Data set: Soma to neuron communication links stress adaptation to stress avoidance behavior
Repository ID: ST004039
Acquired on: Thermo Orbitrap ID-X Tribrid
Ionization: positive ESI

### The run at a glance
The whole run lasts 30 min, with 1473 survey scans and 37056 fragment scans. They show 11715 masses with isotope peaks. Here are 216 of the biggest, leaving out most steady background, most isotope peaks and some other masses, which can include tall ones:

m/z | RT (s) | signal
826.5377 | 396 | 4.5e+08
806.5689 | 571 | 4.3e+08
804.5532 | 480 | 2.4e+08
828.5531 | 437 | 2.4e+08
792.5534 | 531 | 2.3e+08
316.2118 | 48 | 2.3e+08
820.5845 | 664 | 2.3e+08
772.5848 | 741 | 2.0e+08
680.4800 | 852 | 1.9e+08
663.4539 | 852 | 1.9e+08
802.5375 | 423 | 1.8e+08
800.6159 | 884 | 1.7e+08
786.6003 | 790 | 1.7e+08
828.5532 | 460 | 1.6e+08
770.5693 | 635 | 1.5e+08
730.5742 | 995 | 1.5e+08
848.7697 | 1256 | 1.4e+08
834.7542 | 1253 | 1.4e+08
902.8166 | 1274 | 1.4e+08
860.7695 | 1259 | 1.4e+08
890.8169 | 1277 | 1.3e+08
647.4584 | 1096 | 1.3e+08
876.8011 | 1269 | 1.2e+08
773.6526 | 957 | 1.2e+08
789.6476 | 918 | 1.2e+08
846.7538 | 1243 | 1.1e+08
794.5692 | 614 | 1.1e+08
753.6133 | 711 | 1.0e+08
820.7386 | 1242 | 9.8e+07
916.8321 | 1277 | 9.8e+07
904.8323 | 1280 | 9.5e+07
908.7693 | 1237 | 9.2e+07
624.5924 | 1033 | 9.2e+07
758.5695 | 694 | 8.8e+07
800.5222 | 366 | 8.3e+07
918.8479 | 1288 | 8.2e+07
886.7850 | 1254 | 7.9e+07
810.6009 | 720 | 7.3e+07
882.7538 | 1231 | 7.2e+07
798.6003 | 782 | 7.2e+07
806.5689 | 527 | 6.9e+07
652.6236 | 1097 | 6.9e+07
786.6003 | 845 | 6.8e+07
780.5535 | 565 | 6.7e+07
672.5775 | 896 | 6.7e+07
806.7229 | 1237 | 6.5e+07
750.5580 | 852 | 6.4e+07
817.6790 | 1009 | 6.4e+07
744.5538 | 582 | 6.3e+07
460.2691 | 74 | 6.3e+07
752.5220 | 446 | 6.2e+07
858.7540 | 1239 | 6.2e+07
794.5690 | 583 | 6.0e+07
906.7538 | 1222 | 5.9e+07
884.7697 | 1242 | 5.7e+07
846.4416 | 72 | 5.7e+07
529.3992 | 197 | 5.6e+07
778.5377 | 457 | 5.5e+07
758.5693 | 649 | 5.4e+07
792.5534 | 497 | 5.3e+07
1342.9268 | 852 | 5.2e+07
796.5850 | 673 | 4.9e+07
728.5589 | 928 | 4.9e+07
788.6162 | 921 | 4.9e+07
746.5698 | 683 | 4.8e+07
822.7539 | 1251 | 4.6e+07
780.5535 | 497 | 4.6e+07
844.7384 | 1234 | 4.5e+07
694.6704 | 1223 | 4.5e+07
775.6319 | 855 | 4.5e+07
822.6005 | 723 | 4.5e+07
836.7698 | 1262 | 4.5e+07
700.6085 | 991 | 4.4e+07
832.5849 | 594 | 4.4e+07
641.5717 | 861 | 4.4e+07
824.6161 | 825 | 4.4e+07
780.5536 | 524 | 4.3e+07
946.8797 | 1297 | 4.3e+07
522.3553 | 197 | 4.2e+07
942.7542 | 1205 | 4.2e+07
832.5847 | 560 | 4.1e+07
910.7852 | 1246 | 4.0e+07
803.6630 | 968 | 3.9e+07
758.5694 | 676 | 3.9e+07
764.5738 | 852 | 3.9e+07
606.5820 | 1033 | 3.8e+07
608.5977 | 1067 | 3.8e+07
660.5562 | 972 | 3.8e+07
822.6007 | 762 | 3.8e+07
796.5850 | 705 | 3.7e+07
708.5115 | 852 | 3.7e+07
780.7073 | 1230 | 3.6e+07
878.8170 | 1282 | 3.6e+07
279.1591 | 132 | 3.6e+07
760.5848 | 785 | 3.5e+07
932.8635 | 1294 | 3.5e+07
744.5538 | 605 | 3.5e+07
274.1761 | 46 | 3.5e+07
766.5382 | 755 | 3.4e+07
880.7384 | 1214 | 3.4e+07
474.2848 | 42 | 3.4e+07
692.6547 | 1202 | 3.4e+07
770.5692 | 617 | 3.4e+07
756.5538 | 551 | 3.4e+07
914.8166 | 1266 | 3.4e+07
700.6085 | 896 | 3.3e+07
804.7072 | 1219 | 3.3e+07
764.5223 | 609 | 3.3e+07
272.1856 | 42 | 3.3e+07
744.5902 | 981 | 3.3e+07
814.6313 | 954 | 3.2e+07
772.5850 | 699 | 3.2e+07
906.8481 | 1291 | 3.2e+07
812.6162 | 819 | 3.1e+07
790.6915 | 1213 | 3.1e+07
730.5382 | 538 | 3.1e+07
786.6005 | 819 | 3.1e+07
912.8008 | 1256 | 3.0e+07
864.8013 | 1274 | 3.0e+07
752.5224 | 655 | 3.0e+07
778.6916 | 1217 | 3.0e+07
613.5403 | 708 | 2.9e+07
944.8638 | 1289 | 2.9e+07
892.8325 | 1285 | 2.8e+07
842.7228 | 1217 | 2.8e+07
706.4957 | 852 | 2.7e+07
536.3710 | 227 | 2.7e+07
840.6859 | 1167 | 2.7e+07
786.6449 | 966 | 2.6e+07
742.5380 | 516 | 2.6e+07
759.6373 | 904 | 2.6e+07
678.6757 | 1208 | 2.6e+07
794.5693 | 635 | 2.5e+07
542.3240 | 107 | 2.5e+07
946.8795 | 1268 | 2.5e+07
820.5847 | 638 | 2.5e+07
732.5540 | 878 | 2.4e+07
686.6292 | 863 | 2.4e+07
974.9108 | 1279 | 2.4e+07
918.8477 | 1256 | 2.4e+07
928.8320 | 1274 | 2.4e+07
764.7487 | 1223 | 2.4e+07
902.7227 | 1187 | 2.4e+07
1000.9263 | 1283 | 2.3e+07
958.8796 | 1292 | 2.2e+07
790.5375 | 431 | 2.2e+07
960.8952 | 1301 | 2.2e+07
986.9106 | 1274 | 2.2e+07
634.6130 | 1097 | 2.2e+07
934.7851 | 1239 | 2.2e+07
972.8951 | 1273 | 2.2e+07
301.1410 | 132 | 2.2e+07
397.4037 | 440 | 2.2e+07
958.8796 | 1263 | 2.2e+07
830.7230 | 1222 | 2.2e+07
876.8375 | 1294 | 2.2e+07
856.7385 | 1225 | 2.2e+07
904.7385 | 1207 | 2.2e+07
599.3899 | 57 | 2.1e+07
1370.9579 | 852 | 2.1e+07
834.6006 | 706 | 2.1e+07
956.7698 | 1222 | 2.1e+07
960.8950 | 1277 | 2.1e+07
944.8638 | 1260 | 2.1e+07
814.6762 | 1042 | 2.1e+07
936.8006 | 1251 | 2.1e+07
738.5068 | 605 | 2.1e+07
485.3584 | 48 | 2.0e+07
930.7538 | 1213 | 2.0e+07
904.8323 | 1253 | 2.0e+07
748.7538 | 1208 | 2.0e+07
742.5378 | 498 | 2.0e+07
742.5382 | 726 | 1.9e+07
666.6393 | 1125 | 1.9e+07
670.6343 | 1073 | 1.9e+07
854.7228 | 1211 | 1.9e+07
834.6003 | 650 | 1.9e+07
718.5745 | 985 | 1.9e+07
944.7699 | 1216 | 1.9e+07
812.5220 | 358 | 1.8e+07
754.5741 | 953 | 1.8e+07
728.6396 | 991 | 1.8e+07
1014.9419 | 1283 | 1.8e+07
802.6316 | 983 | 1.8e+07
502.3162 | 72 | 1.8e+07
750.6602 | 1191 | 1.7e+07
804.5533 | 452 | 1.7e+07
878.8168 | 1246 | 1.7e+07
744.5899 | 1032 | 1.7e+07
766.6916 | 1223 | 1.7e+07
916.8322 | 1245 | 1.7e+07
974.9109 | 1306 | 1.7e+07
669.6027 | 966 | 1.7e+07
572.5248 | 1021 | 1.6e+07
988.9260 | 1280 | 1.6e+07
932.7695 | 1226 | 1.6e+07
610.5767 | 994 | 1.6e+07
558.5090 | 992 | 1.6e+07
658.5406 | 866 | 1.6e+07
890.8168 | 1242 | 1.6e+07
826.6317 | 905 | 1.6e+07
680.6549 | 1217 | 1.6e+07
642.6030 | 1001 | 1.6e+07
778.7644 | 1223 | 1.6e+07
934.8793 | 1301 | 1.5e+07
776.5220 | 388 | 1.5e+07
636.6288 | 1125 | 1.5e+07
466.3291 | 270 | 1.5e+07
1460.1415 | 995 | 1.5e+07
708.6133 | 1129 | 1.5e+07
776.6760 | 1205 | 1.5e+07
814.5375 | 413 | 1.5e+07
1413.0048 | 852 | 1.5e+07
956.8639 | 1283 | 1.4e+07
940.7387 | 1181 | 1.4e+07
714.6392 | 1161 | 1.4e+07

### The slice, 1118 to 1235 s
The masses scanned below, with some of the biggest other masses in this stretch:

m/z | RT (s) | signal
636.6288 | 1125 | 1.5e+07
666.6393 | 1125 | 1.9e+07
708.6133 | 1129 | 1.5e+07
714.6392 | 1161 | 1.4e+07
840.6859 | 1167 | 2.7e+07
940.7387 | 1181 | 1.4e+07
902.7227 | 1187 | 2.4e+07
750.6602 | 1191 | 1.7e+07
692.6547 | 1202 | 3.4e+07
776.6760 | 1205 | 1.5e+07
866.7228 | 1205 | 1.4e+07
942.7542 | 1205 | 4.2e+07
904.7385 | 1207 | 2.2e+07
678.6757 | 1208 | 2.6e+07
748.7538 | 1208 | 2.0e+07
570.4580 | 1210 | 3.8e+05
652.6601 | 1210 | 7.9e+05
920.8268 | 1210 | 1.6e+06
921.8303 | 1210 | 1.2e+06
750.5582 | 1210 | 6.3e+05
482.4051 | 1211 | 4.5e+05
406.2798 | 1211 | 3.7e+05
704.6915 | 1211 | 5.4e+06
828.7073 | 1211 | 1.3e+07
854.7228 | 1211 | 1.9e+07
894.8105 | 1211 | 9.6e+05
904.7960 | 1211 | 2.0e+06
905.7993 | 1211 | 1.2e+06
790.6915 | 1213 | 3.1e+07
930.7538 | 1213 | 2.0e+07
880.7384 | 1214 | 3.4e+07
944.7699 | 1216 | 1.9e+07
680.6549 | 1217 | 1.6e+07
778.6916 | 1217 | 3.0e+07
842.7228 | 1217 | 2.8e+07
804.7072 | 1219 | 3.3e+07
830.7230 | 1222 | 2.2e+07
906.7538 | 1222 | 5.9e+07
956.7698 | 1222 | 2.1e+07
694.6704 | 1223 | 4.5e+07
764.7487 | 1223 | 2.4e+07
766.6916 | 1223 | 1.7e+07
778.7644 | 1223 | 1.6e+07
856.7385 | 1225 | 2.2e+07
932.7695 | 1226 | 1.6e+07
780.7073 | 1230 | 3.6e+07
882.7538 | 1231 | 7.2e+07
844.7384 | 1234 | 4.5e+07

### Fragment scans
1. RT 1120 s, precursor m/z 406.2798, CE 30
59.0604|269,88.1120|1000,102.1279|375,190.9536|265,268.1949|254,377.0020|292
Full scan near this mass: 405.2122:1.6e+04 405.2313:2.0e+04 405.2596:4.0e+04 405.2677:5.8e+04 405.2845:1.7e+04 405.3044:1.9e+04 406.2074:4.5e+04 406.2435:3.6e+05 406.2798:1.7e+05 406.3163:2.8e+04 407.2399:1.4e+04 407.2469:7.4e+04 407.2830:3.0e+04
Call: Best ion formula, uncertain: C20H40NO7+. A better scan would help confirm this. Confidence 0.83. The spectrum may be mixed.
Peak assignments:
- m/z 88.1120 C5H14N+
- m/z 102.1279 C6H16N+

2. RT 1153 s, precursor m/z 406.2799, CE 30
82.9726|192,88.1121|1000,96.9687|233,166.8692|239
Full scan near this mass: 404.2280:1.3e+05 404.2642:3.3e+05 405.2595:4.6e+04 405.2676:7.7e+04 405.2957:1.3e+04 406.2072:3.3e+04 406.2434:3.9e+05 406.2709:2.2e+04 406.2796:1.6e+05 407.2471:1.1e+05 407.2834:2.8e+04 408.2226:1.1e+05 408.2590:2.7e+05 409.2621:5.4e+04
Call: Best ion formula, uncertain: C20H40NO7+. A better scan would help confirm this. Confidence 0.71. The spectrum may be mixed.
Peak assignments:
- m/z 88.1121 C5H14N+

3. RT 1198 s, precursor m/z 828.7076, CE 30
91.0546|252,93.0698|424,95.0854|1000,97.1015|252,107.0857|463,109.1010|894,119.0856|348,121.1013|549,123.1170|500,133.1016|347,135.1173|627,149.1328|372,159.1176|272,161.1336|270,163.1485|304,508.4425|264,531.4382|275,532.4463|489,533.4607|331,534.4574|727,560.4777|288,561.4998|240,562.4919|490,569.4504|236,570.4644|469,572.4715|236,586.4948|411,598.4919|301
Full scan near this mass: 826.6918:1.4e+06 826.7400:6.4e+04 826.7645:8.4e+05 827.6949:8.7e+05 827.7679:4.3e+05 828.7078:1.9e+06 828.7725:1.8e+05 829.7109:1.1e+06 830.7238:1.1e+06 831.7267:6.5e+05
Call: Best ion formula, uncertain: C52H94NO6+.
Peak assignments:
- m/z 91.0546 C7H7+
- m/z 93.0698 C7H9+
- m/z 95.0854 C7H11+
- m/z 97.1015 C7H13+
- m/z 107.0857 C8H11+
- m/z 109.1010 C8H13+
- m/z 119.0856 C9H11+
- m/z 121.1013 C9H13+
- m/z 123.1170 C9H15+
- m/z 133.1016 C10H13+
- m/z 135.1173 C10H15+
- m/z 149.1328 C11H17+
- m/z 159.1176 C12H15+
- m/z 163.1485 C12H19+
- m/z 532.4463 C34H60O4+•
- m/z 560.4777 C36H64O4+•
- m/z 570.4644 C37H62O4+•
- m/z 586.4948 C38H66O4+•

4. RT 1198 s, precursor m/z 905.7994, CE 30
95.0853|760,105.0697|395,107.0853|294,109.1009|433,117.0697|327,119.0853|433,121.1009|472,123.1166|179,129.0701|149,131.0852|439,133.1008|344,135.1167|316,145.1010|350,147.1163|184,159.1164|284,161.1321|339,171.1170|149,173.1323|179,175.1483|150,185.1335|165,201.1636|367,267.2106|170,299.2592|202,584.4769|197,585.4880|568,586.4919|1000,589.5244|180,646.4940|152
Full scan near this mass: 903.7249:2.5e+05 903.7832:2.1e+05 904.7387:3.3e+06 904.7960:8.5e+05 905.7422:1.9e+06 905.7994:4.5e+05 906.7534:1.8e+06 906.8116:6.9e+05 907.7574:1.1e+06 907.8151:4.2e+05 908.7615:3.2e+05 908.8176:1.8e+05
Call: Small ions: 173.1323 C13H17+, 171.1170 C13H15+, 161.1321 C12H17+, 159.1164 C12H15+, 147.1163 C11H15+, 145.1010 C11H13+, 135.1167 C10H15+, 133.1008 C10H13+, 131.0852 C10H11+, 129.0701 C10H9+, 123.1166 C9H15+, 121.1009 C9H13+, 119.0853 C9H11+, 117.0697 C9H9+, 109.1009 C8H13+, 107.0853 C8H11+, 105.0697 C8H9+, 95.0853 C7H11+. Formula: undetermined. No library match. The spectrum may be mixed.

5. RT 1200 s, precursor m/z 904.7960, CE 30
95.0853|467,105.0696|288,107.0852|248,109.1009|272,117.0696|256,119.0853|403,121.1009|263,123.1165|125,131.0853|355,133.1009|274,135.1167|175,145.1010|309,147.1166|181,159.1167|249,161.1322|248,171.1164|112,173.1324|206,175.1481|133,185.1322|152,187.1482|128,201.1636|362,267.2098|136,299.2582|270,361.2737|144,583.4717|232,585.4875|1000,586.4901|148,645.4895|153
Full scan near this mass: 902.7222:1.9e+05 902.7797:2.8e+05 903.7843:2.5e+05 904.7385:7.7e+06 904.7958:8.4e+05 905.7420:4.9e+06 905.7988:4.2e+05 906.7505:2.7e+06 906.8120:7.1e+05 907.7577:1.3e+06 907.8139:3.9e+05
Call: Small ions: 173.1324 C13H17+, 171.1164 C13H15+, 161.1322 C12H17+, 159.1167 C12H15+, 147.1166 C11H15+, 145.1010 C11H13+, 135.1167 C10H15+, 133.1009 C10H13+, 131.0853 C10H11+, 123.1165 C9H15+, 121.1009 C9H13+, 119.0853 C9H11+, 117.0696 C9H9+, 109.1009 C8H13+, 107.0852 C8H11+, 105.0696 C8H9+, 95.0853 C7H11+. Formula: undetermined. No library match. The spectrum may be mixed.

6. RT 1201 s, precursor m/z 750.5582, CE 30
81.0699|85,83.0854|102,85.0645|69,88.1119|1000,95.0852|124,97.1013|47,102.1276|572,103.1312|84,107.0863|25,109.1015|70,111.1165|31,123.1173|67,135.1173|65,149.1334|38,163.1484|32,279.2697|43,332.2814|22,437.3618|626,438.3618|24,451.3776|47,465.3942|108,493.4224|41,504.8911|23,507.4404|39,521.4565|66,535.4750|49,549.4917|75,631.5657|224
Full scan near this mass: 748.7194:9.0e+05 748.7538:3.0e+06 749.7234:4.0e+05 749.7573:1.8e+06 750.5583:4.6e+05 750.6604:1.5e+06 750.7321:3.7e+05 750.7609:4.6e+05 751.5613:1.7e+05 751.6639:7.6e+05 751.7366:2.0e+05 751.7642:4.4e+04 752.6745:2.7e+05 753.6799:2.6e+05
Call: Small ions: 102.1276 C6H16N+, 95.0852 C7H11+, 88.1119 C5H14N+, 85.0645 C5H9O+, 83.0854 C6H11+, 81.0699 C6H9+. Formula: undetermined. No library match. The spectrum may be mixed.

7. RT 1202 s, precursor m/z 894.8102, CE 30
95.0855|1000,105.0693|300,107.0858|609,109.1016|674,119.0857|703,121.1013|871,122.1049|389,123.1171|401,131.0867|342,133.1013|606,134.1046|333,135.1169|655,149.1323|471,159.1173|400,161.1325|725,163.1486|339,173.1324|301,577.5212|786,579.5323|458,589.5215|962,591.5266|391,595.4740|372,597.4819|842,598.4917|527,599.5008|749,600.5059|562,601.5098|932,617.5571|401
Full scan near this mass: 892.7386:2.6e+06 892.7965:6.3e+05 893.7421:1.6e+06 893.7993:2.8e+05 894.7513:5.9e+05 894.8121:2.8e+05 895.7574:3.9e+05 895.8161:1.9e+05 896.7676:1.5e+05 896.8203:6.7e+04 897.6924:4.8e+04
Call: Small ions: 173.1324 C13H17+, 161.1325 C12H17+, 149.1323 C11H17+, 135.1169 C10H15+, 133.1013 C10H13+, 123.1171 C9H15+, 121.1013 C9H13+, 119.0857 C9H11+, 107.0858 C8H11+, 105.0693 C8H9+, 95.0855 C7H11+. Formula: undetermined. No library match. The spectrum may be mixed.

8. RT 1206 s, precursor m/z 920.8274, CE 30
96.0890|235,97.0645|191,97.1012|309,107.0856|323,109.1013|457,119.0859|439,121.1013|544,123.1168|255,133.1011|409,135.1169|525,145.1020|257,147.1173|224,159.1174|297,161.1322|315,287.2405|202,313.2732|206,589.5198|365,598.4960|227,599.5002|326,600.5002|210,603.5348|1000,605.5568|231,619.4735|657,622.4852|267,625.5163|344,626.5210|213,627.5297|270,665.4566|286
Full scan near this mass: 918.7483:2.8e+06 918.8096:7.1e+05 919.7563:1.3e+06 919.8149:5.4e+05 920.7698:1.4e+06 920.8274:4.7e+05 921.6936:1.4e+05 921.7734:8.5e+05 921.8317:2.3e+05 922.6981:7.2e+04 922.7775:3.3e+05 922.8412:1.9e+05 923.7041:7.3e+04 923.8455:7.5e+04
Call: Small ions: 161.1322 C12H17+, 135.1169 C10H15+, 133.1011 C10H13+, 123.1168 C9H15+, 121.1013 C9H13+, 109.1013 C8H13+, 107.0856 C8H11+, 97.1012 C7H13+, 97.0645 C6H9O+. Formula: undetermined. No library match. The spectrum may be mixed.

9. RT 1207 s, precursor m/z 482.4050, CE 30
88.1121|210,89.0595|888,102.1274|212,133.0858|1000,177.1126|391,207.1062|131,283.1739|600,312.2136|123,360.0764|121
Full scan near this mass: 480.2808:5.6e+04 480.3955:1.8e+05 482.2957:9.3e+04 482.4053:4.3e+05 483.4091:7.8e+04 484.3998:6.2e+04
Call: The ion is C25H56NO7+. Confidence 0.98.
Peak assignments:
- m/z 283.1739 C12H27O7+

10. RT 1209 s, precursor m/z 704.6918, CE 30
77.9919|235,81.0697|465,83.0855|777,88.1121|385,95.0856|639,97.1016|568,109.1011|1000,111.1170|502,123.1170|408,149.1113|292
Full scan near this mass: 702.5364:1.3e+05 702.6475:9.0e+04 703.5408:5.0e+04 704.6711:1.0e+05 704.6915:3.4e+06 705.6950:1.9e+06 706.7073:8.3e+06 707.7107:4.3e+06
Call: The ion is C46H90NO3+. Confidence 0.96.
Peak assignments:
- m/z 81.0697 C6H9+
- m/z 83.0855 C6H11+
- m/z 95.0856 C7H11+
- m/z 97.1016 C7H13+
- m/z 109.1011 C8H13+
- m/z 111.1170 C8H15+
- m/z 123.1170 C9H15+

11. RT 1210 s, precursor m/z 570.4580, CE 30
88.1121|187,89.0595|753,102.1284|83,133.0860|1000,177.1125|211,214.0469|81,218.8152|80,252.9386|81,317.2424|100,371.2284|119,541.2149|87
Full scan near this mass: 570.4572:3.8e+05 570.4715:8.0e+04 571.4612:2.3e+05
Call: Ion C29H64NO9+, likely [M+NH4]+ of C29H60O9; structure open. Confidence 0.92. Class: Organooxygen compounds.
Ranked candidates for C29H60O9 [M+NH4]+:
- 0.26 CCCCCCCCCCCC(C)OCCOCCOCCOCCOCCOCCOCCOCCO
- 0.14 CCCCCCCCCCCCCOCCOCCOCCOCCOCCOCCOCCOCCO
- 0.04 CCCCCCCCCCC(CC)OCCOCCOCCOCCOCCOCCOCCOCCO (in silico)
- 0.03 CCCCCCC(CCCCCC)OCCOCCOCCOCCOCCOCCOCCOCCO (in silico)
- 0.53 other
Peak assignments:
- m/z 89.0595 C4H9O2+
- m/z 133.0860 C6H13O3+
- m/z 177.1125 C8H17O4+

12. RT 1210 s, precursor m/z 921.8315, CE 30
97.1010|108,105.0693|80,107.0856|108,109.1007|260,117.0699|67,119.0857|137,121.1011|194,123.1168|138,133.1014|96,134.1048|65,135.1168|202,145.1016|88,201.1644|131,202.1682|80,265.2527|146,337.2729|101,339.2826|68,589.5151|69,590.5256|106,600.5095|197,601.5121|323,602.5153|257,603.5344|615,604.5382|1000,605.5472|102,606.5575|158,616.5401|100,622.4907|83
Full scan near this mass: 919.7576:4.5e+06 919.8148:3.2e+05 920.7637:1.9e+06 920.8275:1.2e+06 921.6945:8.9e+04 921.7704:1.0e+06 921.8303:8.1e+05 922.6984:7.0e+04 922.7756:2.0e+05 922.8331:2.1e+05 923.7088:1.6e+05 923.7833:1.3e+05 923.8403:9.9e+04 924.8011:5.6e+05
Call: Small ions: 135.1168 C10H15+, 133.1014 C10H13+, 123.1168 C9H15+, 121.1011 C9H13+, 119.0857 C9H11+, 117.0699 C9H9+, 109.1007 C8H13+, 107.0856 C8H11+, 105.0693 C8H9+, 97.1010 C7H13+. Formula: undetermined. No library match. The spectrum may be mixed.

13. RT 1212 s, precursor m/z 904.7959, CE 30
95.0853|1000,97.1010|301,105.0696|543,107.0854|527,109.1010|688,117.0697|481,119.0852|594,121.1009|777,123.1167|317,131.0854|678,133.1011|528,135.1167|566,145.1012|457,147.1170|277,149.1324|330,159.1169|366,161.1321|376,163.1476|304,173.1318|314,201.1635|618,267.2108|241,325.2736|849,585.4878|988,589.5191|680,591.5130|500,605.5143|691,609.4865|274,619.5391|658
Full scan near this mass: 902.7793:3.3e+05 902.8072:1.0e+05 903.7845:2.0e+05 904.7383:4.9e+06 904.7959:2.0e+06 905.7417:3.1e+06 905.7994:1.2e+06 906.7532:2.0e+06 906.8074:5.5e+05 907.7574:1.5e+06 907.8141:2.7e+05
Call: Best ion formula, uncertain: C56H106NO7+. The spectrum may be mixed.
Peak assignments:
- m/z 95.0853 C7H11+
- m/z 97.1010 C7H13+
- m/z 105.0696 C8H9+
- m/z 107.0854 C8H11+
- m/z 109.1010 C8H13+
- m/z 117.0697 C9H9+
- m/z 119.0852 C9H11+
- m/z 121.1009 C9H13+
- m/z 123.1167 C9H15+
- m/z 131.0854 C10H11+
- m/z 133.1011 C10H13+
- m/z 135.1167 C10H15+
- m/z 145.1012 C11H13+
- m/z 147.1170 C11H15+
- m/z 149.1324 C11H17+
- m/z 159.1169 C12H15+
- m/z 161.1321 C12H17+
- m/z 163.1476 C12H19+
- m/z 173.1318 C13H17+
- m/z 201.1635 C15H21+
- m/z 267.2108 C20H27+
- m/z 325.2736 C20H37O3+
- m/z 589.5191 C38H69O4+
- m/z 605.5143 C38H69O5+

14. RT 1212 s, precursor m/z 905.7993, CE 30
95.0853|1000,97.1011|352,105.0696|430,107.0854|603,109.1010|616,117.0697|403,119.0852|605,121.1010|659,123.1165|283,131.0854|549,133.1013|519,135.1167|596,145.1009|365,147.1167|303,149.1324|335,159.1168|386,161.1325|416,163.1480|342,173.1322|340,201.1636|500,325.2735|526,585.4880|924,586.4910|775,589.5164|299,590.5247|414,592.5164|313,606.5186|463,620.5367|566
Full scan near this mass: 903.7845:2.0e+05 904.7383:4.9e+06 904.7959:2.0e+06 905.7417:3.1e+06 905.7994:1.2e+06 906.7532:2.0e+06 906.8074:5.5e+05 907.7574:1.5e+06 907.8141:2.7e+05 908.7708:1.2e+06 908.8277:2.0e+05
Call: Best ion formula, uncertain: C56H106NO7+. The spectrum may be mixed.

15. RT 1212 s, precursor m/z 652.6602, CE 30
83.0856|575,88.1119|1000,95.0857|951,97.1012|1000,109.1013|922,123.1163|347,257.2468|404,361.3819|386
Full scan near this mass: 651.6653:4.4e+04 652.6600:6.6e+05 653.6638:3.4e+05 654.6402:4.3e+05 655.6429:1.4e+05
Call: The ion is C42H86NO3+. Confidence 0.96.
Peak assignments:
- m/z 83.0856 C6H11+
- m/z 95.0857 C7H11+
- m/z 97.1012 C7H13+
- m/z 109.1013 C8H13+
- m/z 123.1163 C9H15+
- m/z 257.2468 C16H33O2+

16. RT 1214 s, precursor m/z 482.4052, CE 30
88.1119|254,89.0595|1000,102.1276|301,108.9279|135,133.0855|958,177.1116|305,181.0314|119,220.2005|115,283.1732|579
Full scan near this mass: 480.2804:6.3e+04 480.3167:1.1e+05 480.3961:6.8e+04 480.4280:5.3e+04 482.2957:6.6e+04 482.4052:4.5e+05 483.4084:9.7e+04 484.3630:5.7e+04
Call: The ion is C25H56NO7+. Confidence 0.98. Class: Organooxygen compounds.

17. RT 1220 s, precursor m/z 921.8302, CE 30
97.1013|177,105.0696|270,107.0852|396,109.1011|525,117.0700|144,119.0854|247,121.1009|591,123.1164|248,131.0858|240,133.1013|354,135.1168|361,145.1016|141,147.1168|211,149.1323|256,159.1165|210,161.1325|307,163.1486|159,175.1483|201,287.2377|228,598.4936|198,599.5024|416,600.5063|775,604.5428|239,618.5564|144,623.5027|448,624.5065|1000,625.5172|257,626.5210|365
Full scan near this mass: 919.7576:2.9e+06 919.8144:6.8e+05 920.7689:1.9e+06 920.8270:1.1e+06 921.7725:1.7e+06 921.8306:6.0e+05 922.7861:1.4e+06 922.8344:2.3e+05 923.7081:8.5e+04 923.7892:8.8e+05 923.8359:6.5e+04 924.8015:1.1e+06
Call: Small ions: 161.1325 C12H17+, 159.1165 C12H15+, 149.1323 C11H17+, 147.1168 C11H15+, 135.1168 C10H15+, 133.1013 C10H13+, 131.0858 C10H11+, 123.1164 C9H15+, 121.1009 C9H13+, 119.0854 C9H11+, 117.0700 C9H9+, 109.1011 C8H13+, 107.0852 C8H11+, 105.0696 C8H9+, 97.1013 C7H13+. Formula: undetermined. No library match. The spectrum may be mixed.

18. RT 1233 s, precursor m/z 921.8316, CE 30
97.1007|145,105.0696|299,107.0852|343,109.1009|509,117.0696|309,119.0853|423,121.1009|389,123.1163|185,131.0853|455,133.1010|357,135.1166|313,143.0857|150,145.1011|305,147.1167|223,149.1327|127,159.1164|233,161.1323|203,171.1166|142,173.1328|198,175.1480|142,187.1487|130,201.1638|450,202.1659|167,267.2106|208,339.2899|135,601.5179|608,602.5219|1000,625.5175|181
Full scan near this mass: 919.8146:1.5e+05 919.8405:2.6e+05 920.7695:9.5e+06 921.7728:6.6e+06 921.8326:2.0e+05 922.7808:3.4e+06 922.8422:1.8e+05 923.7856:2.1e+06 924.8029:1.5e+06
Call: Best ion formula, uncertain: C57H110NO7+. What was isolated is the M+1 isotope of that ion. Confidence 0.77. The spectrum may be mixed.

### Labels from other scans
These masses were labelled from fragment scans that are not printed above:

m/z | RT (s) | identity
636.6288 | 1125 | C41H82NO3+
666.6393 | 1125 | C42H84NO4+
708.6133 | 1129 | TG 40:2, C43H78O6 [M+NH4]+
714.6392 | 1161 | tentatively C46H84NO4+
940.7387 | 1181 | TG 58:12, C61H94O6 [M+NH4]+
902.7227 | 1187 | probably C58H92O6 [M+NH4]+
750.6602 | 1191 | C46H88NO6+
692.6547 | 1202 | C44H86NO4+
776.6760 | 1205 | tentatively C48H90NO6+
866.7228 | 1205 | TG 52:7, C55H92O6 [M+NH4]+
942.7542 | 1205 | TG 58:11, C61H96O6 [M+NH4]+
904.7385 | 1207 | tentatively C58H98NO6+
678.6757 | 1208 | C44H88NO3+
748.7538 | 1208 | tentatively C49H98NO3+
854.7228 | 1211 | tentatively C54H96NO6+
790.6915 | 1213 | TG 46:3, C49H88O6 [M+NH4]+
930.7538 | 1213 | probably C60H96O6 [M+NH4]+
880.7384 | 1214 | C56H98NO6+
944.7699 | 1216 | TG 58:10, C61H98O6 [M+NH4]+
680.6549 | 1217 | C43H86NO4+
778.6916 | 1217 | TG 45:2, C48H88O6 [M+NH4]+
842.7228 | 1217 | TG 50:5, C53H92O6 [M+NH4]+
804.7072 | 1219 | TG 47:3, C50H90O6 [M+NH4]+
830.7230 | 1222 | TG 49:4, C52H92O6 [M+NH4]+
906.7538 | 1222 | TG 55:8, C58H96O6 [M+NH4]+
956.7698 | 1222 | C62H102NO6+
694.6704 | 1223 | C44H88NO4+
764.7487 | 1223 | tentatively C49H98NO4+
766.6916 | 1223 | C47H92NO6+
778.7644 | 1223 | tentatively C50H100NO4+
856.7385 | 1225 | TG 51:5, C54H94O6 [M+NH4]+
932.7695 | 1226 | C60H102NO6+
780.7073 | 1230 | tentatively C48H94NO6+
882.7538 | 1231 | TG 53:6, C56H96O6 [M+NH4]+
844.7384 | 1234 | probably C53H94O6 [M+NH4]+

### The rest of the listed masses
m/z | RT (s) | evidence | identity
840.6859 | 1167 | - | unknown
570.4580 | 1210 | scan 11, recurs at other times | probably C29H60O9 [M+NH4]+ (perhaps background, or a peak's tail)
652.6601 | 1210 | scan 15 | C42H86NO3+
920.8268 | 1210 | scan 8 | unknown
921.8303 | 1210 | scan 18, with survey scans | probably an isotope peak of 920.8268
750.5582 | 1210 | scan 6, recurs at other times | unknown (perhaps background, or a peak's tail)
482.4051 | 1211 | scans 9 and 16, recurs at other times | C25H56NO7+ (perhaps background, or a peak's tail)
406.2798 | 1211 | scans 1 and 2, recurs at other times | tentatively C20H40NO7+ (the spectrum may be mixed) (perhaps background, or a peak's tail)
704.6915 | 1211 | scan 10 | C46H90NO3+
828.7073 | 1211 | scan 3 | tentatively C52H94NO6+
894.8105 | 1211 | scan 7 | unknown
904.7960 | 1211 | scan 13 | tentatively C56H106NO7+ (the spectrum may be mixed)
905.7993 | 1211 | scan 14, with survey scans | probably an isotope peak of 904.7960